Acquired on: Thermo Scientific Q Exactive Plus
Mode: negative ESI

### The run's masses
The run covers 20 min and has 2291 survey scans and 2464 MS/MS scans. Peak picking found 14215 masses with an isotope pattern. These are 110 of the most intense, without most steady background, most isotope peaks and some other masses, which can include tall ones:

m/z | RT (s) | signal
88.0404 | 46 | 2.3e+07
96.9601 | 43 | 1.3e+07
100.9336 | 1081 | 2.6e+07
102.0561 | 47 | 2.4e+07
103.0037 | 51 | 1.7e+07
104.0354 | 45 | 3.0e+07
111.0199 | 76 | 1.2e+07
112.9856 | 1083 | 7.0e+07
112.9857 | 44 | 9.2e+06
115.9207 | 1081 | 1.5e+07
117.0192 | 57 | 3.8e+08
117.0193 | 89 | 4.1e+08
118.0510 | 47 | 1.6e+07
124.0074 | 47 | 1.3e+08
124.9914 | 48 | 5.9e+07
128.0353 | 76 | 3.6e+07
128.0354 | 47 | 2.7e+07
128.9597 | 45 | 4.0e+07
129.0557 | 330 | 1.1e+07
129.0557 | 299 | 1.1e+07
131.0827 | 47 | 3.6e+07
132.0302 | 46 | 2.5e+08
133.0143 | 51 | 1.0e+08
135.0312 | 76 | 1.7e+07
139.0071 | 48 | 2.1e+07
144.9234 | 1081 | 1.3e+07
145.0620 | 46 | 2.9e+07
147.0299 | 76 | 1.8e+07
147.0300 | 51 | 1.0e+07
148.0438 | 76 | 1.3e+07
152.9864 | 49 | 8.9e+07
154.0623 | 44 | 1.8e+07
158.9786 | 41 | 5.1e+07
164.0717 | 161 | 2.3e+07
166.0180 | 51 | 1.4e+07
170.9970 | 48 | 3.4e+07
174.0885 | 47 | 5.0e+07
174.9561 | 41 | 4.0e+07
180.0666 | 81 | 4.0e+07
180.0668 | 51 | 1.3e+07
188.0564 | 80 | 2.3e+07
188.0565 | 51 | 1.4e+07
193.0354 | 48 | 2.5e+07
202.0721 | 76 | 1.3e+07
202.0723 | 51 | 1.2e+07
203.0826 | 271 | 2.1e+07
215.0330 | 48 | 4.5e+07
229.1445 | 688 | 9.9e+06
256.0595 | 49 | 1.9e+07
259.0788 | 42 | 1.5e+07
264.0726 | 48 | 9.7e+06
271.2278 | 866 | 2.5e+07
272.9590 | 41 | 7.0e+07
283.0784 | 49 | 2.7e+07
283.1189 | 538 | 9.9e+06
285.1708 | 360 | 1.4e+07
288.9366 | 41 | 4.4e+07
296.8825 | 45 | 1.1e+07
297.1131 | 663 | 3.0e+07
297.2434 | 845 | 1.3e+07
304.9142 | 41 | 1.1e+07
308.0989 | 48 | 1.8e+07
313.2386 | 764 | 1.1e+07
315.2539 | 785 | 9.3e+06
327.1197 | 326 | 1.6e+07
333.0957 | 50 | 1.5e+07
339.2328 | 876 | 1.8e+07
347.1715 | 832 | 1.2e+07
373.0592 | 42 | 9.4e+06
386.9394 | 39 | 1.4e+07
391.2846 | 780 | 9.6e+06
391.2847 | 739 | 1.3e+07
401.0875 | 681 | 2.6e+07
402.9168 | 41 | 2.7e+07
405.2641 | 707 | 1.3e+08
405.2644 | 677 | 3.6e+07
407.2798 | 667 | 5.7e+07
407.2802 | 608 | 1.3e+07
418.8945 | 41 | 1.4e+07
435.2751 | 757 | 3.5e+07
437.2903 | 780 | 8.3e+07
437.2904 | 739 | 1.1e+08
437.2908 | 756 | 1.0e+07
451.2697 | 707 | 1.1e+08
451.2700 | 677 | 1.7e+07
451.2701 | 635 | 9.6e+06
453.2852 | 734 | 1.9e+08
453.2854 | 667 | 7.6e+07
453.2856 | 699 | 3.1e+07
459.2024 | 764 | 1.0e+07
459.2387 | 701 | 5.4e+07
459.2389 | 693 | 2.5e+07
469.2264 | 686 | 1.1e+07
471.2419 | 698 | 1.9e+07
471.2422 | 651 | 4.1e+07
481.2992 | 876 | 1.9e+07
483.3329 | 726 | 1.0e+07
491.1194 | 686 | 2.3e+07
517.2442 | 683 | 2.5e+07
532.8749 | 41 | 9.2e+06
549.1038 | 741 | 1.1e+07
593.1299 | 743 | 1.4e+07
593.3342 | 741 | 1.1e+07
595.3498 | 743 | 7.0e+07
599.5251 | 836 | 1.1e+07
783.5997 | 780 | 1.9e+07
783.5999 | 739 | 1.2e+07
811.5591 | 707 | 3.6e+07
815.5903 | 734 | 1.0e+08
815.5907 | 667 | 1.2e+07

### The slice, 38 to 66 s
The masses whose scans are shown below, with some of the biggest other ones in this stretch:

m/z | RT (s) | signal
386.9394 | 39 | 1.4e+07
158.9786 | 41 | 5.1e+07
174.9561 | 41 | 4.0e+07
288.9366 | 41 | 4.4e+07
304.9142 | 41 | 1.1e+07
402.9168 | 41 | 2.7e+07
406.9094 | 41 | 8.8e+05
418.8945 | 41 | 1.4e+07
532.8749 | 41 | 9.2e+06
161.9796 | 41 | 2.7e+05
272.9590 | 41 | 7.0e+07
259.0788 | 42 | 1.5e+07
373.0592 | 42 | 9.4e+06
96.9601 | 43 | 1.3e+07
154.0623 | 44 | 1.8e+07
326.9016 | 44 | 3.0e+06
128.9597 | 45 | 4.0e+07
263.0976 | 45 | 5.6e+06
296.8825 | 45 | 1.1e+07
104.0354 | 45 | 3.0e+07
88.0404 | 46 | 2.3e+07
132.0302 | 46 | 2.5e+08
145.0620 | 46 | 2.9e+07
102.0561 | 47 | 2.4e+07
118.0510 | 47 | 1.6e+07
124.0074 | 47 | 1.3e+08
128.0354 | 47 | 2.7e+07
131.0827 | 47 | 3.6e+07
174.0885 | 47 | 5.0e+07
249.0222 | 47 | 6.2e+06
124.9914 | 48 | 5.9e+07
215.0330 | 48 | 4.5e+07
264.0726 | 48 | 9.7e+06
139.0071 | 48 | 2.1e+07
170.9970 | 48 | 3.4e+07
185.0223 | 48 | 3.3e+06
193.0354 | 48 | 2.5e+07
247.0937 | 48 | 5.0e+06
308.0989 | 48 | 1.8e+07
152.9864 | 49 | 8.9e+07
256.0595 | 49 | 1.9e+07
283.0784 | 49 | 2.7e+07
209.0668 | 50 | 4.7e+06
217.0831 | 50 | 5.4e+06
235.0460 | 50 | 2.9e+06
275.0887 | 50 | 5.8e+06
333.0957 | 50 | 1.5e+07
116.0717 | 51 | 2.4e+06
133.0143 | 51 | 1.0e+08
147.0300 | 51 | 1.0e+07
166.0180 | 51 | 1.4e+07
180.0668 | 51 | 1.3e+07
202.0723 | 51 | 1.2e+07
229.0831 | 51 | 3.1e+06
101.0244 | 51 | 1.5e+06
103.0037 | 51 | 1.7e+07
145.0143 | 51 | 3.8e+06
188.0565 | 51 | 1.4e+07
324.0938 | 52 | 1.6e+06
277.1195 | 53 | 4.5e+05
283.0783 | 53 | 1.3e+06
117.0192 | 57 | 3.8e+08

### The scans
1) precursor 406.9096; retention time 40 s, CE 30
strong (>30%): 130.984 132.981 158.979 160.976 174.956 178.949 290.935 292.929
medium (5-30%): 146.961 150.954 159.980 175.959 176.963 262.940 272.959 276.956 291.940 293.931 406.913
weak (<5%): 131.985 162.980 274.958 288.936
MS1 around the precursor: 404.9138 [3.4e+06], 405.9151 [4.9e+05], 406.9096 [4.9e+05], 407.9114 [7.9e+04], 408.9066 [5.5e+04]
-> Likely inorganic or metal-containing ion.

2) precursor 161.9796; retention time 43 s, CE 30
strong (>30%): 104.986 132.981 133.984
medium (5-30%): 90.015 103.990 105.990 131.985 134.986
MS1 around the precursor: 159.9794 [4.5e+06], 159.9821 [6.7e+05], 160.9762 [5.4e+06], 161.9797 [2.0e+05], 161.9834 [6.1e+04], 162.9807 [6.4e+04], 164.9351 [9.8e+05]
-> Likely inorganic or metal-containing ion.

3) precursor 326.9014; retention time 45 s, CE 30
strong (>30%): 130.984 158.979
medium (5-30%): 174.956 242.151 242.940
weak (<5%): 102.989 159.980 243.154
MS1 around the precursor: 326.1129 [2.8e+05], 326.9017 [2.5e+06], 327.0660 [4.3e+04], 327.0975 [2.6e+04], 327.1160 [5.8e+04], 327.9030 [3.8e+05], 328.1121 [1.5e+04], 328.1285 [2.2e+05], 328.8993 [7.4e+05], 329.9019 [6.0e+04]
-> Likely inorganic or metal-containing ion.

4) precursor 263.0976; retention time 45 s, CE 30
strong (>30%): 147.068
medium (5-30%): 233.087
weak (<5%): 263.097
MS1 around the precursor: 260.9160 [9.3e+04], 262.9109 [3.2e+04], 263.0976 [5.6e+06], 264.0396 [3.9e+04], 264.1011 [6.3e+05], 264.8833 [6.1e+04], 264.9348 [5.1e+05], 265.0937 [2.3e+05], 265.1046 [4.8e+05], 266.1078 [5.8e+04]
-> Ion C12H15N4OS-, likely [M-H]- of C12H16N4OS; structure open.
Annotated peaks: 147.068 C7H7N4- (C5H8OS lost) | 233.087 C11H13N4S- (CH2O lost) | 263.097 C12H15N4OS- precursor

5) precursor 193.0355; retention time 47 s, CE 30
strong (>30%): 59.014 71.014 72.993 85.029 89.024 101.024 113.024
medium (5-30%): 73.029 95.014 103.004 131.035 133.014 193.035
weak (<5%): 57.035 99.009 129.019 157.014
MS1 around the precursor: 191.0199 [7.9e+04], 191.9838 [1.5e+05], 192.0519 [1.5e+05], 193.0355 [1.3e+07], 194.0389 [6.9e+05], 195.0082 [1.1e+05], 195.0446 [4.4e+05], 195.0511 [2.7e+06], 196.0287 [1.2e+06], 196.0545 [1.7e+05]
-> Ion formula C6H9O7-; adduct and structure open.
Annotated peaks: 59.014 C2H3O2- (C4H6O5 lost) | 71.014 C3H3O2- (C3H6O5 lost) | 72.993 C2HO3- (C4H8O4 lost) | 73.029 C3H5O2- (C3H4O5 lost) | 85.029 C4H5O2- (C2H4O5 lost) | 89.024 C3H5O3- (C3H4O4 lost) | 95.014 C5H3O2- | 101.024 C4H5O3- (C2H4O4 lost) | 103.004 C3H3O4- (C3H6O3 lost) | 113.024 C5H5O3- (CH4O4 lost) | 131.035 C5H7O4- (CH2O3 lost) | 133.014 C4H5O5- (C2H4O2 lost) | 157.014 C6H5O5- (2 H2O lost) | 193.035 C6H9O7- precursor

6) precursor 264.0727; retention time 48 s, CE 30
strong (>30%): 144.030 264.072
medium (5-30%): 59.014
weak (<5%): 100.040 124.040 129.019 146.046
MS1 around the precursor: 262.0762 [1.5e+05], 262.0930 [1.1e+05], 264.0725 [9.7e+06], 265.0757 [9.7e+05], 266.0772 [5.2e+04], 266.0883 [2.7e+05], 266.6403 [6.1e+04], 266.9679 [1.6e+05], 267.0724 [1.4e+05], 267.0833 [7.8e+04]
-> Ion C9H14NO8-, likely [M-H]- of C9H15NO8; structure open.
Annotated peaks: 59.014 C2H3O2- | 100.040 C4H6NO2- (C5H8O6 lost) | 124.040 C6H6NO2- (C3H8O6 lost) | 129.019 C5H5O4- (C4H9NO4 lost) | 144.030 C5H6NO4- (C4H8O4 lost) | 146.046 C5H8NO4- (C4H6O4 lost) | 264.072 C9H14NO8- precursor

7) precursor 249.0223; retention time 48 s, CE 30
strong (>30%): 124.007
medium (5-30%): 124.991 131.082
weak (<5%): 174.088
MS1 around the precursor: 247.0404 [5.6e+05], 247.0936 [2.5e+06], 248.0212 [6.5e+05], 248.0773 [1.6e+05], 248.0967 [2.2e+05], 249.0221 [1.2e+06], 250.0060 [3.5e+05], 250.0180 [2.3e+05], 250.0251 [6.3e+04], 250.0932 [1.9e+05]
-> Ion formula C4H13N2O6S2-; adduct and structure open.
Annotated peaks: 124.007 C2H6NO3S- (C2H7NO3S lost) | 124.991 C2H5O4S- (C2H8N2O2S lost)

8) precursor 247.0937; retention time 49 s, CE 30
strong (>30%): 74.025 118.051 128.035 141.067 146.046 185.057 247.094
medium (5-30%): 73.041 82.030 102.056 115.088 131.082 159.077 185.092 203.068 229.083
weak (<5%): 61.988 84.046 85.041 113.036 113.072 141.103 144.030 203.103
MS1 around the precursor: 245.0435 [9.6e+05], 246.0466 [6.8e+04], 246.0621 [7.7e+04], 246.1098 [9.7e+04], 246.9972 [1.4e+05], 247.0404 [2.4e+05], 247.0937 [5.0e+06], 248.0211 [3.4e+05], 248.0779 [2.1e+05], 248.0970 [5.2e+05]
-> Ion C9H15N2O6-, likely [M-H]- of C9H16N2O6; structure open.
Annotated peaks: 73.041 C2H5N2O- (C7H10O5 lost) | 74.025 C2H4NO2- (C7H11NO4 lost) | 82.030 C4H4NO- (C5H11NO5 lost) | 85.041 C3H5N2O- (C6H10O5 lost) | 102.056 C4H8NO2- (C5H7NO4 lost) | 113.036 C4H5N2O2- (C5H10O4 lost) | 115.088 C5H11N2O- (C4H4O5 lost) | 118.051 C4H8NO3- (C5H7NO3 lost) | 128.035 C5H6NO3- (C4H9NO3 lost) | 131.082 C5H11N2O2- (C4H4O4 lost) | 141.067 C6H9N2O2- (C3H6O4 lost) | 146.046 C5H8NO4- (C4H7NO2 lost) | 159.077 C6H11N2O3- (C3H4O3 lost) | 185.057 C7H9N2O4- (C2H6O2 lost) | 185.092 C8H13N2O3- (CH2O3 lost) | 203.068 C7H11N2O5- (C2H4O lost) | 203.103 C8H15N2O4- (CO2 lost) | 229.083 C9H13N2O5- (H2O lost) | 247.094 C9H15N2O6- precursor
Chance of each structure for C9H16N2O6 [M-H]-: Thr-Glu, CC(O)C(N)C(=O)NC(CCC(=O)O)C(=O)O (0.18) | Glu-Thr, CC(O)C(NC(=O)C(N)CCC(=O)O)C(=O)O (0.12) | something else (0.70)

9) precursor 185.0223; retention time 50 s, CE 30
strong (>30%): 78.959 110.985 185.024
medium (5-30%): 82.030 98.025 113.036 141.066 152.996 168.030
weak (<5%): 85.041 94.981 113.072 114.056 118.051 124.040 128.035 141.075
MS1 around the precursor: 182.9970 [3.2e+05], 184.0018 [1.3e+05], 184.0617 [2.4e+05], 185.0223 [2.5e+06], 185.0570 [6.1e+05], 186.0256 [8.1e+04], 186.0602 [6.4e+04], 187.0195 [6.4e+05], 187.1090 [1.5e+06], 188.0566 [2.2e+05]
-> Ion formula C4H10O6P-; adduct and structure open.
Annotated peaks: 78.959 O3P- (C4H10O3 lost) | 110.985 CH4O4P- (C3H6O2 lost) | 152.996 C3H6O5P- (CH4O lost) | 185.024 C4H10O6P- precursor

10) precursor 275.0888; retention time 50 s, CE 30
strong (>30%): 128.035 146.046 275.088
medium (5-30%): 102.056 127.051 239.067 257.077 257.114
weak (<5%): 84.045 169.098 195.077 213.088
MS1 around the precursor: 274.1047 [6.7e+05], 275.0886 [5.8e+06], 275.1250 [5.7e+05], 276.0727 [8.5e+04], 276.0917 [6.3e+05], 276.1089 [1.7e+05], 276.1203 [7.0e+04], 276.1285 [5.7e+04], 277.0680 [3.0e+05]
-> Ion formula C10H15N2O7-; adduct and structure open.
Annotated peaks: 102.056 C4H8NO2- (C6H7NO5 lost) | 127.051 C5H7N2O2- (C5H8O5 lost) | 128.035 C5H6NO3- (C5H9NO4 lost) | 146.046 C5H8NO4- (C5H7NO3 lost) | 169.098 C8H13N2O2- (C2H2O5 lost) | 213.088 C9H13N2O4- (CH2O3 lost) | 239.067 C10H11N2O5- (2 H2O lost) | 257.077 C10H13N2O6- (H2O lost) | 275.088 C10H15N2O7- precursor

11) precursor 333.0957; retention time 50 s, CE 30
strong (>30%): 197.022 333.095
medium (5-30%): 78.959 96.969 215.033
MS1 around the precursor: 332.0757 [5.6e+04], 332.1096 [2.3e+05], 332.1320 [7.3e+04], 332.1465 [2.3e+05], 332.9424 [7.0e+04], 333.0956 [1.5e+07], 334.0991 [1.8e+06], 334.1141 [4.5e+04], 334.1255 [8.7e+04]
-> Ion formula C10H22O10P-; adduct and structure open.
Annotated peaks: 78.959 O3P- | 96.969 H2O4P- | 197.022 C5H10O6P- (C5H12O4 lost) | 215.033 C5H12O7P- (C5H10O3 lost) | 333.095 C10H22O10P- precursor

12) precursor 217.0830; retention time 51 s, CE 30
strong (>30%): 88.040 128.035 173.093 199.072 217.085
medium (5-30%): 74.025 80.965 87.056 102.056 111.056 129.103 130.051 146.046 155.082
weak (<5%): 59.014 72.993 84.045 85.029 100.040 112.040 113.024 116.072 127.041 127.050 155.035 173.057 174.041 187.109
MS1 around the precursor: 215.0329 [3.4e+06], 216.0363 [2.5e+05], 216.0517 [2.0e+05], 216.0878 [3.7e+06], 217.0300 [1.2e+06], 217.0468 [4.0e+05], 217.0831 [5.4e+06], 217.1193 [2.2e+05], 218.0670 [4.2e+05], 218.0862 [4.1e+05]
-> Likely Alanine glutamate, CC(N)C(=O)NC(CCC(=O)O)C(=O)O or a close isomer (C8H14N2O5, [M-H]-).
Annotated peaks: 74.025 C2H4NO2- (C6H9NO3 lost) | 87.056 C3H7N2O- (C5H6O4 lost) | 88.040 C3H6NO2- (C5H7NO3 lost) | 102.056 C4H8NO2- (C4H5NO3 lost) | 111.056 C5H7N2O- (C3H6O4 lost) | 112.040 C5H6NO2- (C3H7NO3 lost) | 113.024 C5H5O3- (C3H8N2O2 lost) | 116.072 C5H10NO2- (C3H3NO3 lost) | 128.035 C5H6NO3- (C3H7NO2 lost) | 129.103 C6H13N2O- (C2O4 lost) | 130.051 C5H8NO3- (C3H5NO2 lost) | 146.046 C5H8NO4- (C3H5NO lost) | 155.082 C7H11N2O2- (CH2O3 lost) | 173.093 C7H13N2O3- (CO2 lost) | 199.072 C8H11N2O4- (H2O lost) | 217.085 C8H13N2O5- precursor

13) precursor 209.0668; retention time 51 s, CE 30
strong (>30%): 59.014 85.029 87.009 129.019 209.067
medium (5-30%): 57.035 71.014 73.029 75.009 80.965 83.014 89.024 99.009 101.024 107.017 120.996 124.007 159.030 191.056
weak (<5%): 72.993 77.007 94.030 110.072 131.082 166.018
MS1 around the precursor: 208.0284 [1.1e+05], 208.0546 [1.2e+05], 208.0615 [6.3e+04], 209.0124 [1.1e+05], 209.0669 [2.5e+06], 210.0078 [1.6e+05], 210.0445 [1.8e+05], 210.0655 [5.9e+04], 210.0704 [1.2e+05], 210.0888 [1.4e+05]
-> Ion formula C7H13O7-; adduct and structure open.
Annotated peaks: 57.035 C3H5O- (C4H8O6 lost) | 59.014 C2H3O2- (C5H10O5 lost) | 71.014 C3H3O2- (C4H10O5 lost) | 72.993 C2HO3- (C5H12O4 lost) | 73.029 C3H5O2- (C4H8O5 lost) | 75.009 C2H3O3- (C5H10O4 lost) | 83.014 C4H3O2- | 85.029 C4H5O2- (C3H8O5 lost) | 87.009 C3H3O3- (C4H10O4 lost) | 89.024 C3H5O3- (C4H8O4 lost) | 99.009 C4H3O3- | 101.024 C4H5O3- (C3H8O4 lost) | 129.019 C5H5O4- | 159.030 C6H7O5- | 191.056 C7H11O6- (H2O lost) | 209.067 C7H13O7- precursor

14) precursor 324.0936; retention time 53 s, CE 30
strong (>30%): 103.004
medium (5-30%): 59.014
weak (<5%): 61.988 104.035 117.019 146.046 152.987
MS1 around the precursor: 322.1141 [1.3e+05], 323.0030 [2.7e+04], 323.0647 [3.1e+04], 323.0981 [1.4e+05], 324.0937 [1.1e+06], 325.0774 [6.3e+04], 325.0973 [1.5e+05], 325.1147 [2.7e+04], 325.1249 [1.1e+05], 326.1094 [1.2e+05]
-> Ion formula C11H18NO10-; adduct and structure open.
Annotated peaks: 59.014 C2H3O2- | 103.004 C3H3O4- | 146.046 C5H8NO4- (C6H10O6 lost)

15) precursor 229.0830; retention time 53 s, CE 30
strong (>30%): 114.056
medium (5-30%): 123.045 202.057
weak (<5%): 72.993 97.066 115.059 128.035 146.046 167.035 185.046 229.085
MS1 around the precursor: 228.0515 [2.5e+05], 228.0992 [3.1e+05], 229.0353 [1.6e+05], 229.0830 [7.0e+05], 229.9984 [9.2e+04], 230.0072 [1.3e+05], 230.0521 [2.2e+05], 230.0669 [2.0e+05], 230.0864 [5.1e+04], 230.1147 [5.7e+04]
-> Ion C9H13N2O5-, likely [M-H]- of C9H14N2O5; structure open.
Annotated peaks: 72.993 C2HO3- (C7H12N2O2 lost) | 114.056 C5H8NO2- (C4H5NO3 lost) | 123.045 C7H7O2- (C2H6N2O3 lost) | 167.035 C8H7O4- (CH6N2O lost) | 229.085 C9H13N2O5- precursor
Chance of each structure for C9H14N2O5 [M-H]-: Aspartyl-proline, NC(CC(=O)O)C(=O)N1CCCC1C(=O)O (0.48) | something else (0.52)

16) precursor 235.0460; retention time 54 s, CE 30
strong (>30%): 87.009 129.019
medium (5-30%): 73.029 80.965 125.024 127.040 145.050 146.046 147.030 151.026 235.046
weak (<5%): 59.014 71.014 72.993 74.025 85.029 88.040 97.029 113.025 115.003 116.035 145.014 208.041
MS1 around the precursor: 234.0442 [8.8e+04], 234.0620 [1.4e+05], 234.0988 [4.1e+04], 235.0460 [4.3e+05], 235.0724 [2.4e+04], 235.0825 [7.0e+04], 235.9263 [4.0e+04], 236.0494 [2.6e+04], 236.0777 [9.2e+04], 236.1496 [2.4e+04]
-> Ion formula C8H11O8-; adduct and structure open.
Annotated peaks: 71.014 C3H3O2- (C5H8O6 lost) | 73.029 C3H5O2- (C5H6O6 lost) | 85.029 C4H5O2- (C4H6O6 lost) | 87.009 C3H3O3- (C5H8O5 lost) | 125.024 C6H5O3- (C2H6O5 lost) | 127.040 C6H7O3- (C2H4O5 lost) | 129.019 C5H5O4- (C3H6O4 lost) | 145.050 C6H9O4- (C2H2O4 lost) | 147.030 C5H7O5- (C3H4O3 lost) | 235.046 C8H11O8- precursor

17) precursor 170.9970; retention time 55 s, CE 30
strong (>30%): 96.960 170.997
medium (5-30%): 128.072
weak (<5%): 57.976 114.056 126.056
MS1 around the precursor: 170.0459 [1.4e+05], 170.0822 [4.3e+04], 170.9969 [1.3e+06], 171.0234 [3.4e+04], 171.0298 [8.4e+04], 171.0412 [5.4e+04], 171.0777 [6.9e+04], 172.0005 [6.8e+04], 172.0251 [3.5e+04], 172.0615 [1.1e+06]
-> Ion formula C3H7O6S-; adduct and structure open. Another ion of the same compound would help confirm this.
Annotated peaks: 96.960 HO4S- (C3H6O2 lost) | 170.997 C3H7O6S- precursor

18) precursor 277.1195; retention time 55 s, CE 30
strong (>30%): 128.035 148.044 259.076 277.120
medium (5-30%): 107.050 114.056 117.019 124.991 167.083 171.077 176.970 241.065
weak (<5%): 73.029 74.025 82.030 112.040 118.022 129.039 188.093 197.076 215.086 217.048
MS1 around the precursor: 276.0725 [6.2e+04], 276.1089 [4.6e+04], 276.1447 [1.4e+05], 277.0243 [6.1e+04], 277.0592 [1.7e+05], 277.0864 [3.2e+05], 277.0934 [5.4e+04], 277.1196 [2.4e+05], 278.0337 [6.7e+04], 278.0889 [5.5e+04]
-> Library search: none. Formula: undetermined. The spectrum may be mixed.

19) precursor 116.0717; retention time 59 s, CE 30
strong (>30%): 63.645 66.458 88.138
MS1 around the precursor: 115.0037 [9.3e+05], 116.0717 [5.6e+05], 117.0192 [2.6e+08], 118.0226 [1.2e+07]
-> Ion formula C5H10NO2-; adduct and structure open. A better scan would help confirm this. Much of the strong signal is not assigned to this ion.

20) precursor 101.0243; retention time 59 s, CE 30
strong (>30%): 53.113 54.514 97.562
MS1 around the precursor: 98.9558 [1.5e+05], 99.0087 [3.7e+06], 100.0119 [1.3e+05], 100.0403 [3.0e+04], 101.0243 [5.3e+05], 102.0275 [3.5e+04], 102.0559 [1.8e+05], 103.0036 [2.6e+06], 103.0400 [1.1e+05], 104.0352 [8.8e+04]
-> Appears at about the same time as scan 13, which has this ion among its fragments, so it may be a piece formed before the scan. From this scan alone: Ion formula C4H5O3-; adduct and structure open. A better scan would help confirm this. Much of the strong signal is not assigned to this ion.

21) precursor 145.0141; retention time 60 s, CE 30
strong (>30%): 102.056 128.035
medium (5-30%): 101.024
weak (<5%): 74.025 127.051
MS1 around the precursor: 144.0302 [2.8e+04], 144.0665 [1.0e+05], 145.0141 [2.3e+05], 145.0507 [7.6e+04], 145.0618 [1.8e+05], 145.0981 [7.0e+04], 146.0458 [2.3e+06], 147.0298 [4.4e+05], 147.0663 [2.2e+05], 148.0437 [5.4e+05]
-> Tentative composition C5H5O5-. Another ion of the same compound would help confirm this. Much of the strong signal is not assigned to this ion. The spectrum may be mixed.

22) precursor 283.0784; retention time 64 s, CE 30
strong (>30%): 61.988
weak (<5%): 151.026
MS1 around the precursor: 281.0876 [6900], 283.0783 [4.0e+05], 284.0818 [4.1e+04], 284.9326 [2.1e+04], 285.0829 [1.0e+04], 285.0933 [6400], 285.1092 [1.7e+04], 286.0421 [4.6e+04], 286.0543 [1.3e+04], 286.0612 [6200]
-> Tentative composition C8H15N2O9-. A better scan would help confirm this.

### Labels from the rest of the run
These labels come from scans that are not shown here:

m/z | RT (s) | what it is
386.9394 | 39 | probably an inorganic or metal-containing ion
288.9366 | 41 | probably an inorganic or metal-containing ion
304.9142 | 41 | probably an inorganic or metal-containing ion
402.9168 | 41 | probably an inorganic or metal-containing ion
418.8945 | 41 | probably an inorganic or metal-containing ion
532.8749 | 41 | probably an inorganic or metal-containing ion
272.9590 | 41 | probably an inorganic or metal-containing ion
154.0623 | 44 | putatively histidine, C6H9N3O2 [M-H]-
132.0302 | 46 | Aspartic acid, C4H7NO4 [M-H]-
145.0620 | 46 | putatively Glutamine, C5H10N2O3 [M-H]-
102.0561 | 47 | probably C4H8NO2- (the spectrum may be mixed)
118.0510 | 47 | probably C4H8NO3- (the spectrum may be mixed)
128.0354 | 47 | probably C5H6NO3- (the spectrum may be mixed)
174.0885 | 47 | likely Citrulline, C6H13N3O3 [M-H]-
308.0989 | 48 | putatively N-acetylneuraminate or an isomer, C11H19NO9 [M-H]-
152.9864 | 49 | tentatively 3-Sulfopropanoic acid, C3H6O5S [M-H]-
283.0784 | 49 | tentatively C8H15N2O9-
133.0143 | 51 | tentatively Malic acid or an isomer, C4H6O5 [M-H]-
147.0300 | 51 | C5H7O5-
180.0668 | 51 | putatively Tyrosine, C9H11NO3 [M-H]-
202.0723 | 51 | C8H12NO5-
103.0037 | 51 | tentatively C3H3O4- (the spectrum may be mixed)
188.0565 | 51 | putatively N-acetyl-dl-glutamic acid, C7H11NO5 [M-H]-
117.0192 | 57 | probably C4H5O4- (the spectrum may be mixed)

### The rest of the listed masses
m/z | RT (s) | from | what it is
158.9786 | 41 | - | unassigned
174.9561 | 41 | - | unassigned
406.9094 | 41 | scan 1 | probably an inorganic or metal-containing ion
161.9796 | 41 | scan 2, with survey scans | probably an isotope peak of 158.9786
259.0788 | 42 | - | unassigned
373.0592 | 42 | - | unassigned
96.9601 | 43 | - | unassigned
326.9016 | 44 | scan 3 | probably an inorganic or metal-containing ion
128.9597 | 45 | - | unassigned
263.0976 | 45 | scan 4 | probably C12H16N4OS [M-H]-
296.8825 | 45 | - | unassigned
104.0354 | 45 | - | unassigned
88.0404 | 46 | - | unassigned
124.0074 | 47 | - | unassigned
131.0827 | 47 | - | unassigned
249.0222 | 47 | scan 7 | C4H13N2O6S2-
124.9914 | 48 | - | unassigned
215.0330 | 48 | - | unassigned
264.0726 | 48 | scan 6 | probably C9H15NO8 [M-H]-
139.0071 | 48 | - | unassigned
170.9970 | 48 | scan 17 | probably C3H7O6S-
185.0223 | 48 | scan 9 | C4H10O6P-
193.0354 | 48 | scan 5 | C6H9O7-
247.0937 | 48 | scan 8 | probably C9H16N2O6 [M-H]-
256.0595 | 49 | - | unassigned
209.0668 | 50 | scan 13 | C7H13O7-
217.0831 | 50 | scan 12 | likely Alanine glutamate or an isomer, C8H14N2O5 [M-H]-
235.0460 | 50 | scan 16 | C8H11O8-
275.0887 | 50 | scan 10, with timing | probably [M+HCOO]- of the molecule that gives 229.0831 (C9H14N2O5)
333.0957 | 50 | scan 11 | C10H22O10P-
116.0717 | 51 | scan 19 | probably C5H10NO2- (the spectrum may be mixed)
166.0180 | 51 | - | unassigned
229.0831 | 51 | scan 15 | probably C9H14N2O5 [M-H]-
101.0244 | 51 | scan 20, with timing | C4H5O3-, probably an in-source fragment of the molecule that gives 209.0668 (C7H13O7-)
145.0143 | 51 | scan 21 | tentatively C5H5O5- (the spectrum may be mixed)
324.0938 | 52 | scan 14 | C11H18NO10-
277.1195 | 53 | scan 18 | unassigned
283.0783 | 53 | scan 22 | tentatively C8H15N2O9-

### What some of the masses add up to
- At 51 s, 2 masses probably come from one molecule, C9H14N2O5: 229.0831 [M-H]- and 275.0887 [M+HCOO]-.